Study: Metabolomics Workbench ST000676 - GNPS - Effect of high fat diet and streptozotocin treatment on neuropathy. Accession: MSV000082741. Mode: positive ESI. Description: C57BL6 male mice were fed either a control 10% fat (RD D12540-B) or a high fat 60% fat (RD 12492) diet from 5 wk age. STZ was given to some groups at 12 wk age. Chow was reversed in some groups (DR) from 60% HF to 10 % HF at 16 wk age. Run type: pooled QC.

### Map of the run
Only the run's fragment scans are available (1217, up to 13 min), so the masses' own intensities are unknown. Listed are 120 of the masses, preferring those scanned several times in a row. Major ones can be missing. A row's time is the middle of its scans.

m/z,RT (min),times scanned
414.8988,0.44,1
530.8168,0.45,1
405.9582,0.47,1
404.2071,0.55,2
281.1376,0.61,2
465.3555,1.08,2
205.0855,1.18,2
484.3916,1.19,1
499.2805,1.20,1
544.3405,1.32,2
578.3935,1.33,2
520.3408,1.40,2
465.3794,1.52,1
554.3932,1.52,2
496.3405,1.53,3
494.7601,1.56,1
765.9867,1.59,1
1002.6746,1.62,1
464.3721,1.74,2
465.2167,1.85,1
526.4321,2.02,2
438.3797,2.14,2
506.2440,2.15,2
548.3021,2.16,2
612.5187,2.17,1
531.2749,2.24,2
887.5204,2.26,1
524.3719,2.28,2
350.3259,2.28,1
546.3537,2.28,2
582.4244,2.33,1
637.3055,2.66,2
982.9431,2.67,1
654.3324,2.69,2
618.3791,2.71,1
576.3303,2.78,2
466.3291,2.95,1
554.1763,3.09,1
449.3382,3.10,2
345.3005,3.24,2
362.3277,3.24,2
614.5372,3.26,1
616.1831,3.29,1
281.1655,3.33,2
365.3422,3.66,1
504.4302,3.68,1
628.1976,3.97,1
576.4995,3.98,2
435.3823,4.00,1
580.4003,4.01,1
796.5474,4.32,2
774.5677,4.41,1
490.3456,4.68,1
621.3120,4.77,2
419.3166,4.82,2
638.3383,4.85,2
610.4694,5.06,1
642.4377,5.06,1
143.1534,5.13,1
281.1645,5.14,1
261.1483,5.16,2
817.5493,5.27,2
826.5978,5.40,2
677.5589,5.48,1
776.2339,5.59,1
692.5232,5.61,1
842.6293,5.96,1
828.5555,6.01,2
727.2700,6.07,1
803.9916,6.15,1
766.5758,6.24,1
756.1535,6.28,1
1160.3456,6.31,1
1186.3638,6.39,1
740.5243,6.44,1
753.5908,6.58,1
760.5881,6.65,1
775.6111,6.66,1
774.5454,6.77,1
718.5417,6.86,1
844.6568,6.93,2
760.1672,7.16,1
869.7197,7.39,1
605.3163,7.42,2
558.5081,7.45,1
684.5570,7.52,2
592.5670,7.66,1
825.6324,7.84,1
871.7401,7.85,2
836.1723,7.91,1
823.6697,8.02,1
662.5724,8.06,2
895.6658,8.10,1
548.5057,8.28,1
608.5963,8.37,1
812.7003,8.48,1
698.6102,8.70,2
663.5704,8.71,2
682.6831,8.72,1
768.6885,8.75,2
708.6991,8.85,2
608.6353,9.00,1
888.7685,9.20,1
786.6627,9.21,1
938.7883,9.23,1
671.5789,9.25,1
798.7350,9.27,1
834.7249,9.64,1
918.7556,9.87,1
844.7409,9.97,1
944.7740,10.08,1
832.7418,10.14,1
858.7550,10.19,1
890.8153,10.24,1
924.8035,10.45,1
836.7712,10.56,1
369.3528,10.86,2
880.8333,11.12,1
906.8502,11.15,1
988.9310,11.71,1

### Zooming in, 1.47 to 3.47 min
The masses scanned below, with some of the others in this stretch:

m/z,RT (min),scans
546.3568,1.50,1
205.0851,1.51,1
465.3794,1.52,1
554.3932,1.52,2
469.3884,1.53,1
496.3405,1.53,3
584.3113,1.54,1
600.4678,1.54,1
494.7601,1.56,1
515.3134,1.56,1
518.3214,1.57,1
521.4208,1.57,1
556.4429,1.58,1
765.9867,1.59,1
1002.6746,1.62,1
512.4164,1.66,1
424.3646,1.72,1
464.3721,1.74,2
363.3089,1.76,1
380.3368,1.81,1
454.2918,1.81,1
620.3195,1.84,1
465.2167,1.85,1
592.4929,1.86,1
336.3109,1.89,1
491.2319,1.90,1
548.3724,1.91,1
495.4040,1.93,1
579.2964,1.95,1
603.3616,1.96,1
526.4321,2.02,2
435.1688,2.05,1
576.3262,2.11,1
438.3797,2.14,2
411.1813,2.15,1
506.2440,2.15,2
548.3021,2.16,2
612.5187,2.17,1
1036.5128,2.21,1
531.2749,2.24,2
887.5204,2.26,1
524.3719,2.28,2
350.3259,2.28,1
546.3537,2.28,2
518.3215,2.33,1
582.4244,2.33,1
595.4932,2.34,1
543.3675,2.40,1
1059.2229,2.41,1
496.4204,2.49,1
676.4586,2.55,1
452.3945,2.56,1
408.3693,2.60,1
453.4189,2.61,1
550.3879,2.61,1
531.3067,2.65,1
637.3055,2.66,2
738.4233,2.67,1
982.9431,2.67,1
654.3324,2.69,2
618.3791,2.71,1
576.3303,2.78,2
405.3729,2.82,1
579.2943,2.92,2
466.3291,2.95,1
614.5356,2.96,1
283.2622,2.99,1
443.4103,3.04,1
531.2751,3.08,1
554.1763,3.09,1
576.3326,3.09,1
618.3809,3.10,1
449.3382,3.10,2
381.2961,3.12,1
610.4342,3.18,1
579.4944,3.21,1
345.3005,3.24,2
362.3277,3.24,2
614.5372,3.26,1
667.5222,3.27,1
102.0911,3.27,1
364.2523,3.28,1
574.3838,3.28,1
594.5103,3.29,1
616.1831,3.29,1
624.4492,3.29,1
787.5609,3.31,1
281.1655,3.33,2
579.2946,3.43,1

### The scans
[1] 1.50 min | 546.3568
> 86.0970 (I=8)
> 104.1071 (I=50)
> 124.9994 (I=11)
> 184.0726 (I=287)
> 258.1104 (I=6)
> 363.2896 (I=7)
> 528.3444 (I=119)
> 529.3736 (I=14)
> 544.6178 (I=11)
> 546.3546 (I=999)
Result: LPC 20:3, C28H52NO7P, [M+H]+; lysophosphatidylcholine by its class-specific fragments.
Peak formulas, by exact mass:
  m/z 104.1071 C5H14NO+
  m/z 184.0726 C5H15NO4P+
  m/z 528.3444 C28H51NO6P+ loss of H2O
  m/z 546.3546 precursor

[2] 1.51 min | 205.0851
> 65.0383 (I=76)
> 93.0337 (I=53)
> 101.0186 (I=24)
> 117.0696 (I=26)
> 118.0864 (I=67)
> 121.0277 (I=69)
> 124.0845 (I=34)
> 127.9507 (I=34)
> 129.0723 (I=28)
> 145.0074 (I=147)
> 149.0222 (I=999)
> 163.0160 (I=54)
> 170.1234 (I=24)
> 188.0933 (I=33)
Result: Ion formula C12H13O3+; adduct and structure open. This scan alone may not settle the call.

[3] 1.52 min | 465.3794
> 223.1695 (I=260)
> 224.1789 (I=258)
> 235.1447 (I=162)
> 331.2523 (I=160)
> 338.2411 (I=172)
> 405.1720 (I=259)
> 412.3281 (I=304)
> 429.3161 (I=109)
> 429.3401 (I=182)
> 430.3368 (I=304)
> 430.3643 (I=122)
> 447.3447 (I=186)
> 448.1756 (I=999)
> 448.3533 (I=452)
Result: Losses from the precursor: NH3 to 448.3533.

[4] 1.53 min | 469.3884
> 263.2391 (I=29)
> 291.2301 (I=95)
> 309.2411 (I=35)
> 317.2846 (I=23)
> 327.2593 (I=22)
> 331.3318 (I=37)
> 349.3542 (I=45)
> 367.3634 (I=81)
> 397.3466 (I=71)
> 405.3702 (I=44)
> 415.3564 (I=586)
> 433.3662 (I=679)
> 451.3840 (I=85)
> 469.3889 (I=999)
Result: Formula candidates: C28H53O5+ 0.59. If right, neutral C28H52O5, [M+H]+. Assuming C28H53O5+: fragments: 433.3662 C28H49O3+, 415.3564 C28H47O2+, 405.3702 C27H49O2+, 397.3466 C28H45O+, 309.2411 C19H33O3+. Losses from the precursor: 2 H2O to 433.3662, 3 H2O to 415.3564.

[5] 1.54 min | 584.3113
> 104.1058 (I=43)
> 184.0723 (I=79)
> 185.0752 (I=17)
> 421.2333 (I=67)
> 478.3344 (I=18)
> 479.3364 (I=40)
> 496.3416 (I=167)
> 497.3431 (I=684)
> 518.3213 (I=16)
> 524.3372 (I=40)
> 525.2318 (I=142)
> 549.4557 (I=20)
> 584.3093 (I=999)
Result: Elutes with scan 1, and together they fit one molecule, C28H52NO7P, as [M+H]+ there and [M+K]+ here. The ion is then C28H52KNO7P+.

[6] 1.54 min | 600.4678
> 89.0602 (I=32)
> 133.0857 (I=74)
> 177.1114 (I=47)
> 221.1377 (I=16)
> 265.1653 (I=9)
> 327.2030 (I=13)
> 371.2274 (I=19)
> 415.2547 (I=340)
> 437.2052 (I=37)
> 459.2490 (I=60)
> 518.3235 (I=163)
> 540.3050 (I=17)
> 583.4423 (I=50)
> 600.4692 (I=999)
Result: Tentatively Polidocanol, CCCCCCCCCCCCOCCOCCOCCOCCOCCOCCOCCOCCOCCO or a related isomer (C30H62O10, [M+NH4]+). Estimated probability 0.66. Likely class: Organooxygen compounds.
Peak formulas, by exact mass:
  m/z 89.0602 C4H9O2+
  m/z 133.0857 C6H13O3+
  m/z 177.1114 C8H17O4+
  m/z 221.1377 C10H21O5+
  m/z 371.2274 C16H35O9+
  m/z 415.2547 C18H39O10+
  m/z 583.4423 C30H63O10+ loss of NH3
  m/z 600.4692 precursor

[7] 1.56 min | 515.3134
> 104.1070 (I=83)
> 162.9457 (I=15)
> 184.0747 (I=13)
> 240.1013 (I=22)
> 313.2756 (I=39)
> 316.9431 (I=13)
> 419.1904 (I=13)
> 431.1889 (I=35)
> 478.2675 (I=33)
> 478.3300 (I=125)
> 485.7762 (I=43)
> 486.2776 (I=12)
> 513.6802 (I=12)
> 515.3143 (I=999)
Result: Fragments with one fitting formula: 104.1070 C5H14NO+. Often a marker: 104.1070 (choline); isomers are possible.

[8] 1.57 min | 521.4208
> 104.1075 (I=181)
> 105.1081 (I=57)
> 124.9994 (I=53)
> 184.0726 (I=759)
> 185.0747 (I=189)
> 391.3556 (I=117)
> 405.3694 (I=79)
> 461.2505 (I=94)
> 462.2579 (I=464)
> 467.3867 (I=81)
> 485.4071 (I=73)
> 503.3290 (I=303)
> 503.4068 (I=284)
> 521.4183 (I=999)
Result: Losses from the precursor: H2O to 503.4068, 3 H2O to 467.3867. Fragments with one fitting formula: 104.1075 C5H14NO+. Often a marker: 104.1075 (choline); isomers are possible.

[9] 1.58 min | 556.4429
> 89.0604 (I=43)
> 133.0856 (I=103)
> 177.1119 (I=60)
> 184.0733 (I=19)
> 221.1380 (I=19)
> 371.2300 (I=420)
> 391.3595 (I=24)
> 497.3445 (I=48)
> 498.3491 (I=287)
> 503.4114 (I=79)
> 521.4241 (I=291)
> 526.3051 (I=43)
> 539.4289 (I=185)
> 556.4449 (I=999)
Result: Ion formula C28H62NO9+; adduct and structure open. This scan alone may not settle the call.

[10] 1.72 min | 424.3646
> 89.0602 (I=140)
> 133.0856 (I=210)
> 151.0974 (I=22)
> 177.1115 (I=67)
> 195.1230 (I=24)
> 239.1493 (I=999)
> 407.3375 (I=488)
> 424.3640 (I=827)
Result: Likely Laureth-5, CCCCCCCCCCCCOCCOCCOCCOCCOCCO or a close isomer (C22H46O6, [M+NH4]+). Estimated probability 0.78.
Peak formulas, by exact mass:
  m/z 239.1493 C10H23O6+
  m/z 407.3375 C22H47O6+ loss of NH3
  m/z 424.3640 precursor

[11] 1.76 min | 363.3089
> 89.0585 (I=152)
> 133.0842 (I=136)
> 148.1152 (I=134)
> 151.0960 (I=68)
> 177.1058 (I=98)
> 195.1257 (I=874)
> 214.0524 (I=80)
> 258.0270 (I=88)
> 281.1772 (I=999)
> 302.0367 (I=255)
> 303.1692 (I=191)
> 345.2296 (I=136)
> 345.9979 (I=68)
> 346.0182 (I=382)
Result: Best ion formula, uncertain: C20H43O5+. This scan alone may not settle the call. Some main peaks are unassigned, so the spectrum may be mixed.

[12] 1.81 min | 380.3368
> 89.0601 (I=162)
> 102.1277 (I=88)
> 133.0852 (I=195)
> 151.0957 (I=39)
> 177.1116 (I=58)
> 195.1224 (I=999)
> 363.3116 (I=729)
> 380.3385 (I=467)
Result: Likely 3,6,9,12-Tetraoxatetracosan-1-ol, CCCCCCCCCCCCOCCOCCOCCOCCO or a close isomer (C20H42O5, [M+NH4]+). Estimated probability 0.79. Likely class: Organooxygen compounds.
Peak formulas, by exact mass:
  m/z 195.1224 C8H19O5+
  m/z 363.3116 C20H43O5+ loss of NH3
  m/z 380.3385 precursor

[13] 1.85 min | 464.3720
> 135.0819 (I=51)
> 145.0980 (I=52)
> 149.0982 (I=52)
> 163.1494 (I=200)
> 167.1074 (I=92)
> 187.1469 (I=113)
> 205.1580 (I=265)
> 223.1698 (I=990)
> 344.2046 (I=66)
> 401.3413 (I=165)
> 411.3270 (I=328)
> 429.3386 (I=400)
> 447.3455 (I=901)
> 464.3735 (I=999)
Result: Ion C28H50NO4+, likely [M+NH4]+ of C28H46O4; structure open. Estimated probability 0.77.
Peak formulas, by exact mass:
  m/z 167.1074 C10H15O2+
  m/z 205.1580 C14H21O+
  m/z 223.1698 C14H23O2+
  m/z 401.3413 C27H45O2+ loss of CH5NO2
  m/z 411.3270 C28H43O2+ loss of 2 H2O + NH3
  m/z 429.3386 C28H45O3+ loss of H2O + NH3
  m/z 447.3455 C28H47O4+ loss of NH3
  m/z 464.3735 precursor

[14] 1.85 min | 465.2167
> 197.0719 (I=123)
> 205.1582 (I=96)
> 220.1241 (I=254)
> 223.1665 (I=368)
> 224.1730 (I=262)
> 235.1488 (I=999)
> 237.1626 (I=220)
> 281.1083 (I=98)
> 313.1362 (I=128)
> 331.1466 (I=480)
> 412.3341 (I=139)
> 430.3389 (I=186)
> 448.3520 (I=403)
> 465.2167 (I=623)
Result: No confident match or formula.

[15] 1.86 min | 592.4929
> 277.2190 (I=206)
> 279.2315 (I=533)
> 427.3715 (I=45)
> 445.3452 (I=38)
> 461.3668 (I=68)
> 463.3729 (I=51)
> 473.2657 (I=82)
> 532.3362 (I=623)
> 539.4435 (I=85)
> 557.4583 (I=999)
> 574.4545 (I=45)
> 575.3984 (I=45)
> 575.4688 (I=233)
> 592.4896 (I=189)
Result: Best ion formula, uncertain: C36H66NO5+. This scan alone may not settle the call. Estimated probability 0.63.
Peak formulas, by exact mass:
  m/z 279.2315 C18H31O2+
  m/z 539.4435 C36H59O3+ loss of 2 H2O + NH3
  m/z 557.4583 C36H61O4+ loss of H2O + NH3
  m/z 575.4688 C36H63O5+ loss of NH3
  m/z 592.4896 precursor

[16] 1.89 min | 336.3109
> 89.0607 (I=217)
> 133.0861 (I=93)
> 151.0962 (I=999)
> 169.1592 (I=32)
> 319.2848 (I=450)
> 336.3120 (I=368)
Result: Likely Triethylene Glycol Monododecyl Ether, CCCCCCCCCCCCOCCOCCOCCO or a close isomer (C18H38O4, [M+NH4]+). Estimated probability 0.80. Likely class: Organooxygen compounds.
Peak formulas, by exact mass:
  m/z 151.0962 C6H15O4+
  m/z 319.2848 C18H39O4+ loss of NH3
  m/z 336.3120 precursor

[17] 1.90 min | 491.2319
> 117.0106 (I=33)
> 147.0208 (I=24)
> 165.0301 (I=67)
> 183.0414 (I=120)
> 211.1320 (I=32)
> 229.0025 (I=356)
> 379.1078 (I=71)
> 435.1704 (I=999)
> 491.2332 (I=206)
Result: Best ion formula, uncertain: C23H41O7P2+. Estimated probability 0.59.
Peak formulas, by exact mass:
  m/z 165.0301 C5H10O4P+
  m/z 229.0025 C5H11O6P2+
  m/z 379.1078 C15H25O7P2+
  m/z 435.1704 C19H33O7P2+ loss of C4H8
  m/z 491.2332 precursor

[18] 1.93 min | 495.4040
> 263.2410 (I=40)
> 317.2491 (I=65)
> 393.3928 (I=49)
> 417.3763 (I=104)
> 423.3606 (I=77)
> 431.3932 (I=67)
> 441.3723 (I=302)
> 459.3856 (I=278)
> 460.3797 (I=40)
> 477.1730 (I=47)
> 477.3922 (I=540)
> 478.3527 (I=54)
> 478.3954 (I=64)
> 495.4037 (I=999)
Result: Best ion formula, uncertain: C30H55O5+. This scan alone may not settle the call. Estimated probability 0.55.
Peak formulas, by exact mass:
  m/z 423.3606 C30H47O+
  m/z 441.3723 C30H49O2+ loss of 3 H2O
  m/z 459.3856 C30H51O3+ loss of 2 H2O
  m/z 477.3922 C30H53O4+ loss of H2O
  m/z 495.4037 precursor

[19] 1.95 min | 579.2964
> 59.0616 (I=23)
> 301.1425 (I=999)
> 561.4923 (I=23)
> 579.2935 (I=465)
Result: Best ion formula, uncertain: C32H44NaO8+. This scan alone may not settle the call. Estimated probability 0.78.

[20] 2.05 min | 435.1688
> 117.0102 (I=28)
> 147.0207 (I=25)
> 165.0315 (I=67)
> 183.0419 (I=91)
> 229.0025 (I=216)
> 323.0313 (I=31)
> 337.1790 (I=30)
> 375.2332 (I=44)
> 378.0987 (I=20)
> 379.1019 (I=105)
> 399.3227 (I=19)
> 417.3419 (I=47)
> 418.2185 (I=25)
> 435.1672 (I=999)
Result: Best ion formula, uncertain: C19H33O7P2+. This scan alone may not settle the call.

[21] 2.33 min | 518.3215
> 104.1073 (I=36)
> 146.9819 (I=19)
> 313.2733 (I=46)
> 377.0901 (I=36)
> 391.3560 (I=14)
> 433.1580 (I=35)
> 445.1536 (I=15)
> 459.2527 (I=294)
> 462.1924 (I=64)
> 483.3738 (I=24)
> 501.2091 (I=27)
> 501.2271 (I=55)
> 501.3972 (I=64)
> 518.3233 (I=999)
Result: Ion formula C24H50NNaO7P+; adduct and structure open.

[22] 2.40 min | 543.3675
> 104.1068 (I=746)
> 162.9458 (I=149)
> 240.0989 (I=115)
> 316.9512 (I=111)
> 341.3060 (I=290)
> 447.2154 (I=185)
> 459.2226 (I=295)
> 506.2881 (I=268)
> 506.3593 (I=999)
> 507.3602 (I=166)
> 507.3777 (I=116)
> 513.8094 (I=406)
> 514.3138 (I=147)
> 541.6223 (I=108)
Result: Fragments with one fitting formula: 104.1068 C5H14NO+. Often a marker: 104.1068 (choline); isomers are possible.

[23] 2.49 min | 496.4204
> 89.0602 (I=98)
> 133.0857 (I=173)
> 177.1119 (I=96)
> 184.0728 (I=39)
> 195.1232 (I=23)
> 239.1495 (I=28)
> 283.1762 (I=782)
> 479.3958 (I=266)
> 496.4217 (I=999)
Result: Ion C26H58NO7+, likely [M+NH4]+ of C26H54O7; structure open. Estimated probability 0.99. Likely class: Organooxygen compounds.
Peak formulas, by exact mass:
  m/z 283.1762 C12H27O7+
  m/z 479.3958 C26H55O7+ loss of NH3
  m/z 496.4217 precursor

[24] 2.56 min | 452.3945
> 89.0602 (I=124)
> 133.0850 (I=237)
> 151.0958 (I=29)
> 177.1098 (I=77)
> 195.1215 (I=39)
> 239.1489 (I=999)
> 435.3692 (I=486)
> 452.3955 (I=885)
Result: Ion C24H54NO6+, likely [M+NH4]+ of C24H50O6; structure open. Estimated probability 0.98. Likely class: Organooxygen compounds.
Chance of each structure for C24H50O6 [M+NH4]+:
  CCCCCCCCCCCCCCOCCOCCOCCOCCOCCO, p=43%
  CCCCCCCCCCCCC(C)OCCOCCOCCOCCOCCO (in silico), p=5%
  not listed, p=52%
Peak formulas, by exact mass:
  m/z 239.1489 C10H23O6+
  m/z 435.3692 C24H51O6+ loss of NH3
  m/z 452.3955 precursor

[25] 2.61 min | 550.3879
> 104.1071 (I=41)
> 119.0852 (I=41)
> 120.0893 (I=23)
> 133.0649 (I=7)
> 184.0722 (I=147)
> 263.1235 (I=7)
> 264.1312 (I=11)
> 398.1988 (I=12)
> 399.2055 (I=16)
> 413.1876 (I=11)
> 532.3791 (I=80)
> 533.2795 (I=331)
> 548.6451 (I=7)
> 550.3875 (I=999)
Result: LPC 20:1, C28H56NO7P, [M+H]+; lysophosphatidylcholine by its class-specific fragments. The chain is known only by its carbons and double bonds.
Peak formulas, by exact mass:
  m/z 104.1071 C5H14NO+
  m/z 119.0852 C9H11+
  m/z 184.0722 C5H15NO4P+
  m/z 532.3791 C28H55NO6P+ loss of H2O
  m/z 550.3875 precursor

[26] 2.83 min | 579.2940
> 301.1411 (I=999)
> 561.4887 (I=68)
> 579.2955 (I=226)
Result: Ion formula C32H44NaO8+; adduct and structure open. Estimated probability 0.96.
Peak formulas, by exact mass:
  m/z 301.1411 C16H22NaO4+
  m/z 579.2955 precursor

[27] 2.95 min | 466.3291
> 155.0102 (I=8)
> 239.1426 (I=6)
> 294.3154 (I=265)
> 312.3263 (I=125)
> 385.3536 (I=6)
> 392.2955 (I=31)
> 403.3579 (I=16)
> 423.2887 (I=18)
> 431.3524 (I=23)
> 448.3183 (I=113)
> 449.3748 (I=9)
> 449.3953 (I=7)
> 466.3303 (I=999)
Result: Ion C23H49NO6P+, likely [M+H]+ of C23H48NO6P; structure open. Estimated probability 0.98.
Peak formulas, by exact mass:
  m/z 294.3154 C20H40N+
  m/z 312.3263 C20H42NO+
  m/z 423.2887 C21H44O6P+ loss of C2H5N
  m/z 448.3183 C23H47NO5P+ loss of H2O
  m/z 466.3303 precursor

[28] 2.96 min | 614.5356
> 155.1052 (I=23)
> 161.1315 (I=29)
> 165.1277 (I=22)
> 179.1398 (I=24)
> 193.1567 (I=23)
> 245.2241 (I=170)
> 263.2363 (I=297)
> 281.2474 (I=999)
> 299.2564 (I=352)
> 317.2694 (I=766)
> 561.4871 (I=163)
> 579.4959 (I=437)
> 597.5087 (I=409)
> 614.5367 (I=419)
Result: Ion C36H72NO6+, likely [M+NH4]+ of C36H68O6; structure open. Estimated probability 0.91.
Peak formulas, by exact mass:
  m/z 263.2363 C18H31O+
  m/z 281.2474 C18H33O2+
  m/z 299.2564 C18H35O3+
  m/z 317.2694 C18H37O4+
  m/z 561.4871 C36H65O4+ loss of 2 H2O + NH3
  m/z 579.4959 C36H67O5+ loss of H2O + NH3
  m/z 597.5087 C36H69O6+ loss of NH3
  m/z 614.5367 precursor

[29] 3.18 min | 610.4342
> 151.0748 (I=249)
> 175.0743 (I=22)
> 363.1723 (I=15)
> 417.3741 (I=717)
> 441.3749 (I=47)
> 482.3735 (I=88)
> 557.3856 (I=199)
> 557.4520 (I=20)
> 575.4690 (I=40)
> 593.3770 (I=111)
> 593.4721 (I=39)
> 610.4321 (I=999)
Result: Ion C34H60NO8+, likely [M+NH4]+ of C34H56O8; structure open. Estimated probability 0.98. Likely class: Prenol lipids.
Chance of each structure for C34H56O8 [M+NH4]+:
  Cc1c(OC2OC(C(=O)O)C(O)C(O)C2O)cc2c(c1C)OC(C)(CCCC(C)CCCC(C)CCCC(C)C)CC2 (in silico), p=19%
  not listed, p=81%
Peak formulas, by exact mass:
  m/z 151.0748 C9H11O2+
  m/z 417.3741 C28H49O2+
  m/z 441.3749 C30H49O2+
  m/z 482.3735 C32H50O3+•
  m/z 557.3856 C34H53O6+ loss of 2 H2O + NH3
  m/z 610.4321 precursor

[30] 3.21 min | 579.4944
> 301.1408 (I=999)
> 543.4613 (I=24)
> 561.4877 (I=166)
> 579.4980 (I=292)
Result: Formula candidates: C31H67N2O7+ 0.12.

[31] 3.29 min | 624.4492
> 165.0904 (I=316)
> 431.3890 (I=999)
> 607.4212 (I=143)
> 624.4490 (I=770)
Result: Ion C35H62NO8+, likely [M+NH4]+ of C35H58O8; structure open. Estimated probability 1.00. Likely class: Prenol lipids.
Chance of each structure for C35H58O8 [M+NH4]+:
  Cc1c(C)c2c(c(C)c1OC1OC(C(=O)O)C(O)C(O)C1O)CCC(C)(CCCC(C)CCCC(C)CCCC(C)C)O2 (in silico), p=23%
  not listed, p=77%
Peak formulas, by exact mass:
  m/z 165.0904 C10H13O2+
  m/z 431.3890 C29H51O2+
  m/z 607.4212 C35H59O8+ loss of NH3
  m/z 624.4490 precursor

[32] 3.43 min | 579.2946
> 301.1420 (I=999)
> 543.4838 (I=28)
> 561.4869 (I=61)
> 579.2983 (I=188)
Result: Ion formula C32H44NaO8+; adduct and structure open. Estimated probability 0.96.

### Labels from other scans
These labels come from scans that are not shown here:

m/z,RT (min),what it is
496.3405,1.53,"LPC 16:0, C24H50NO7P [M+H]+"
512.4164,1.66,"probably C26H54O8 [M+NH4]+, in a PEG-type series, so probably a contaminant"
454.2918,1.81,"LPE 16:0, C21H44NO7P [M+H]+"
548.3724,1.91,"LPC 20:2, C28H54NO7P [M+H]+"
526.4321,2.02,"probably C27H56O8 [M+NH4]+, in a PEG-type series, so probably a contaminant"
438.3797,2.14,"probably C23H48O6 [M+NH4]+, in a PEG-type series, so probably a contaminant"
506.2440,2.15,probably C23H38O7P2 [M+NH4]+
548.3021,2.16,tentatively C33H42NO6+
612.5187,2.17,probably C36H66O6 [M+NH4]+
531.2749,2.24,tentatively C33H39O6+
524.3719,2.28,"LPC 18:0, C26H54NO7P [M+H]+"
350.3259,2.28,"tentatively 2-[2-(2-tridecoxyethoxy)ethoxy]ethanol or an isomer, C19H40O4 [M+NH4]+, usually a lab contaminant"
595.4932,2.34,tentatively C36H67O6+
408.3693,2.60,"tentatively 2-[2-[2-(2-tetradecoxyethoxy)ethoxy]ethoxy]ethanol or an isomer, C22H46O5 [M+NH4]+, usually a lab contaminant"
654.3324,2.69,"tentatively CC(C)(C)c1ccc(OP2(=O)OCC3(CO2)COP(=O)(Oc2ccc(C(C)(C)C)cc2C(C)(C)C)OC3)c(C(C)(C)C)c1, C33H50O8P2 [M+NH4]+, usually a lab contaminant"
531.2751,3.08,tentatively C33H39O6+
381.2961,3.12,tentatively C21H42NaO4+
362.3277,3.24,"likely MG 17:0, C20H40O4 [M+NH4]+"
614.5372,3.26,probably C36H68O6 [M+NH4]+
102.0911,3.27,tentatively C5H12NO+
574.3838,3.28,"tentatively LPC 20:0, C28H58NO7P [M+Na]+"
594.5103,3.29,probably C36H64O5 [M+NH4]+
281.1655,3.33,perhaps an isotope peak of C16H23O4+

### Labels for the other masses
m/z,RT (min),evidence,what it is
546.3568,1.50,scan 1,"LPC 20:3, C28H52NO7P [M+H]+"
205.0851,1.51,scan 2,probably C12H13O3+
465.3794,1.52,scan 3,no label
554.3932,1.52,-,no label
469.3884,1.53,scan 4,no label
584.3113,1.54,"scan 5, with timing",probably [M+K]+ of the molecule that gives 546.3568 (LPC 20:3)
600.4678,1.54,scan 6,"tentatively Polidocanol or an isomer, C30H62O10 [M+NH4]+, usually a lab contaminant"
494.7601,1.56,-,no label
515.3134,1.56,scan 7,no label
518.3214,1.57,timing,probably [M+Na]+ of the molecule that gives 496.3405 (LPC 16:0)
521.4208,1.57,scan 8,no label
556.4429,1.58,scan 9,"probably C28H62NO9+, in a PEG-type series, so probably a contaminant"
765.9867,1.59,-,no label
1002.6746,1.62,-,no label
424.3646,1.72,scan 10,"likely Laureth-5 or an isomer, C22H46O6 [M+NH4]+, usually a lab contaminant"
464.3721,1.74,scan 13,probably C28H46O4 [M+NH4]+
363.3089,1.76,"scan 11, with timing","probably [M+H]+ of the molecule that gives 380.3368 (likely 3,6,9,12-Tetraoxatetracosan-1-ol or an isomer), usually a lab contaminant"
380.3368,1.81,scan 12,"likely 3,6,9,12-Tetraoxatetracosan-1-ol or an isomer, C20H42O5 [M+NH4]+, usually a lab contaminant"
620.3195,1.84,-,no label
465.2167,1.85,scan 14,no label
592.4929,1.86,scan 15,tentatively C36H66NO5+
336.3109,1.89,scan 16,"likely Triethylene Glycol Monododecyl Ether or an isomer, C18H38O4 [M+NH4]+, usually a lab contaminant"
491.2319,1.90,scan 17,tentatively C23H41O7P2+
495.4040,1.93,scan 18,tentatively C30H55O5+
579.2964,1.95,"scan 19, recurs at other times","tentatively C32H44NaO8+ (perhaps background, or a peak's tail)"
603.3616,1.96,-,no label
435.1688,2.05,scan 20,tentatively C19H33O7P2+
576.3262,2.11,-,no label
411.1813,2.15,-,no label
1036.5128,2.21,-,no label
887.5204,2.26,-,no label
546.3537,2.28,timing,probably [M+Na]+ of the molecule that gives 524.3719 (LPC 18:0)
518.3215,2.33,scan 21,probably C24H50NNaO7P+
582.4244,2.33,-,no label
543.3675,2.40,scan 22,no label
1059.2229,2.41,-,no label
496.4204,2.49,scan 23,"probably C26H54O7 [M+NH4]+, in a PEG-type series, so probably a contaminant"
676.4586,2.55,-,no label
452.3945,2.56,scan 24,"probably C24H50O6 [M+NH4]+, in a PEG-type series, so probably a contaminant"
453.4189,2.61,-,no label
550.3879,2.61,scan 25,"LPC 20:1, C28H56NO7P [M+H]+"
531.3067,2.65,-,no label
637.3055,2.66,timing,"probably [M+H]+ of the molecule that gives 654.3324 (C33H50O8P2), usually a lab contaminant"
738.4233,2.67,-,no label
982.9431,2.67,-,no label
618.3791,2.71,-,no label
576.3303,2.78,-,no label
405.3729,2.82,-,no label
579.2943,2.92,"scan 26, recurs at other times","C32H44NaO8+ (perhaps background, or a peak's tail)"
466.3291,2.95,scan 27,probably C23H48NO6P [M+H]+
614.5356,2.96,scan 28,probably C36H68O6 [M+NH4]+
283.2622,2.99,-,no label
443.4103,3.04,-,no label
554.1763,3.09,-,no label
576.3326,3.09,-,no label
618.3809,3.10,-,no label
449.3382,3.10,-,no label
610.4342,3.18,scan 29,probably C34H56O8 [M+NH4]+
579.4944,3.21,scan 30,no label
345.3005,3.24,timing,probably [M+H]+ of the molecule that gives 362.3277 (likely MG 17:0)
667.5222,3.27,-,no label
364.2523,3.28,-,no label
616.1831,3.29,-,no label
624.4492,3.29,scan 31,probably C35H58O8 [M+NH4]+
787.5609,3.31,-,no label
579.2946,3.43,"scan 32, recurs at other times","C32H44NaO8+ (perhaps background, or a peak's tail)"

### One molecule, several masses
- At 1.50 min, 2 masses probably come from one molecule, LPC 20:3 (C28H52NO7P): 546.3568 [M+H]+ and 584.3113 [M+K]+.
- At 1.53 min, 2 masses probably come from one molecule, LPC 16:0 (C24H50NO7P): 496.3405 [M+H]+ and 518.3214 [M+Na]+.
- At 1.81 min, 2 masses probably come from one molecule, likely 3,6,9,12-Tetraoxatetracosan-1-ol or an isomer (C20H42O5), usually a lab contaminant: 380.3368 [M+NH4]+ and 363.3089 [M+H]+.
- At 2.28 min, 2 masses probably come from one molecule, LPC 18:0 (C26H54NO7P): 524.3719 [M+H]+ and 546.3537 [M+Na]+.
- At 2.69 min, 2 masses probably come from one molecule, tentatively CC(C)(C)c1ccc(OP2(=O)OCC3(CO2)COP(=O)(Oc2ccc(C(C)(C)C)cc2C(C)(C)C)OC3)c(C(C)(C)C)c1 (C33H50O8P2), usually a lab contaminant: 654.3324 [M+NH4]+ and 637.3055 [M+H]+.
- At 3.24 min, 2 masses probably come from one molecule, likely MG 17:0 (C20H40O4): 362.3277 [M+NH4]+ and 345.3005 [M+H]+.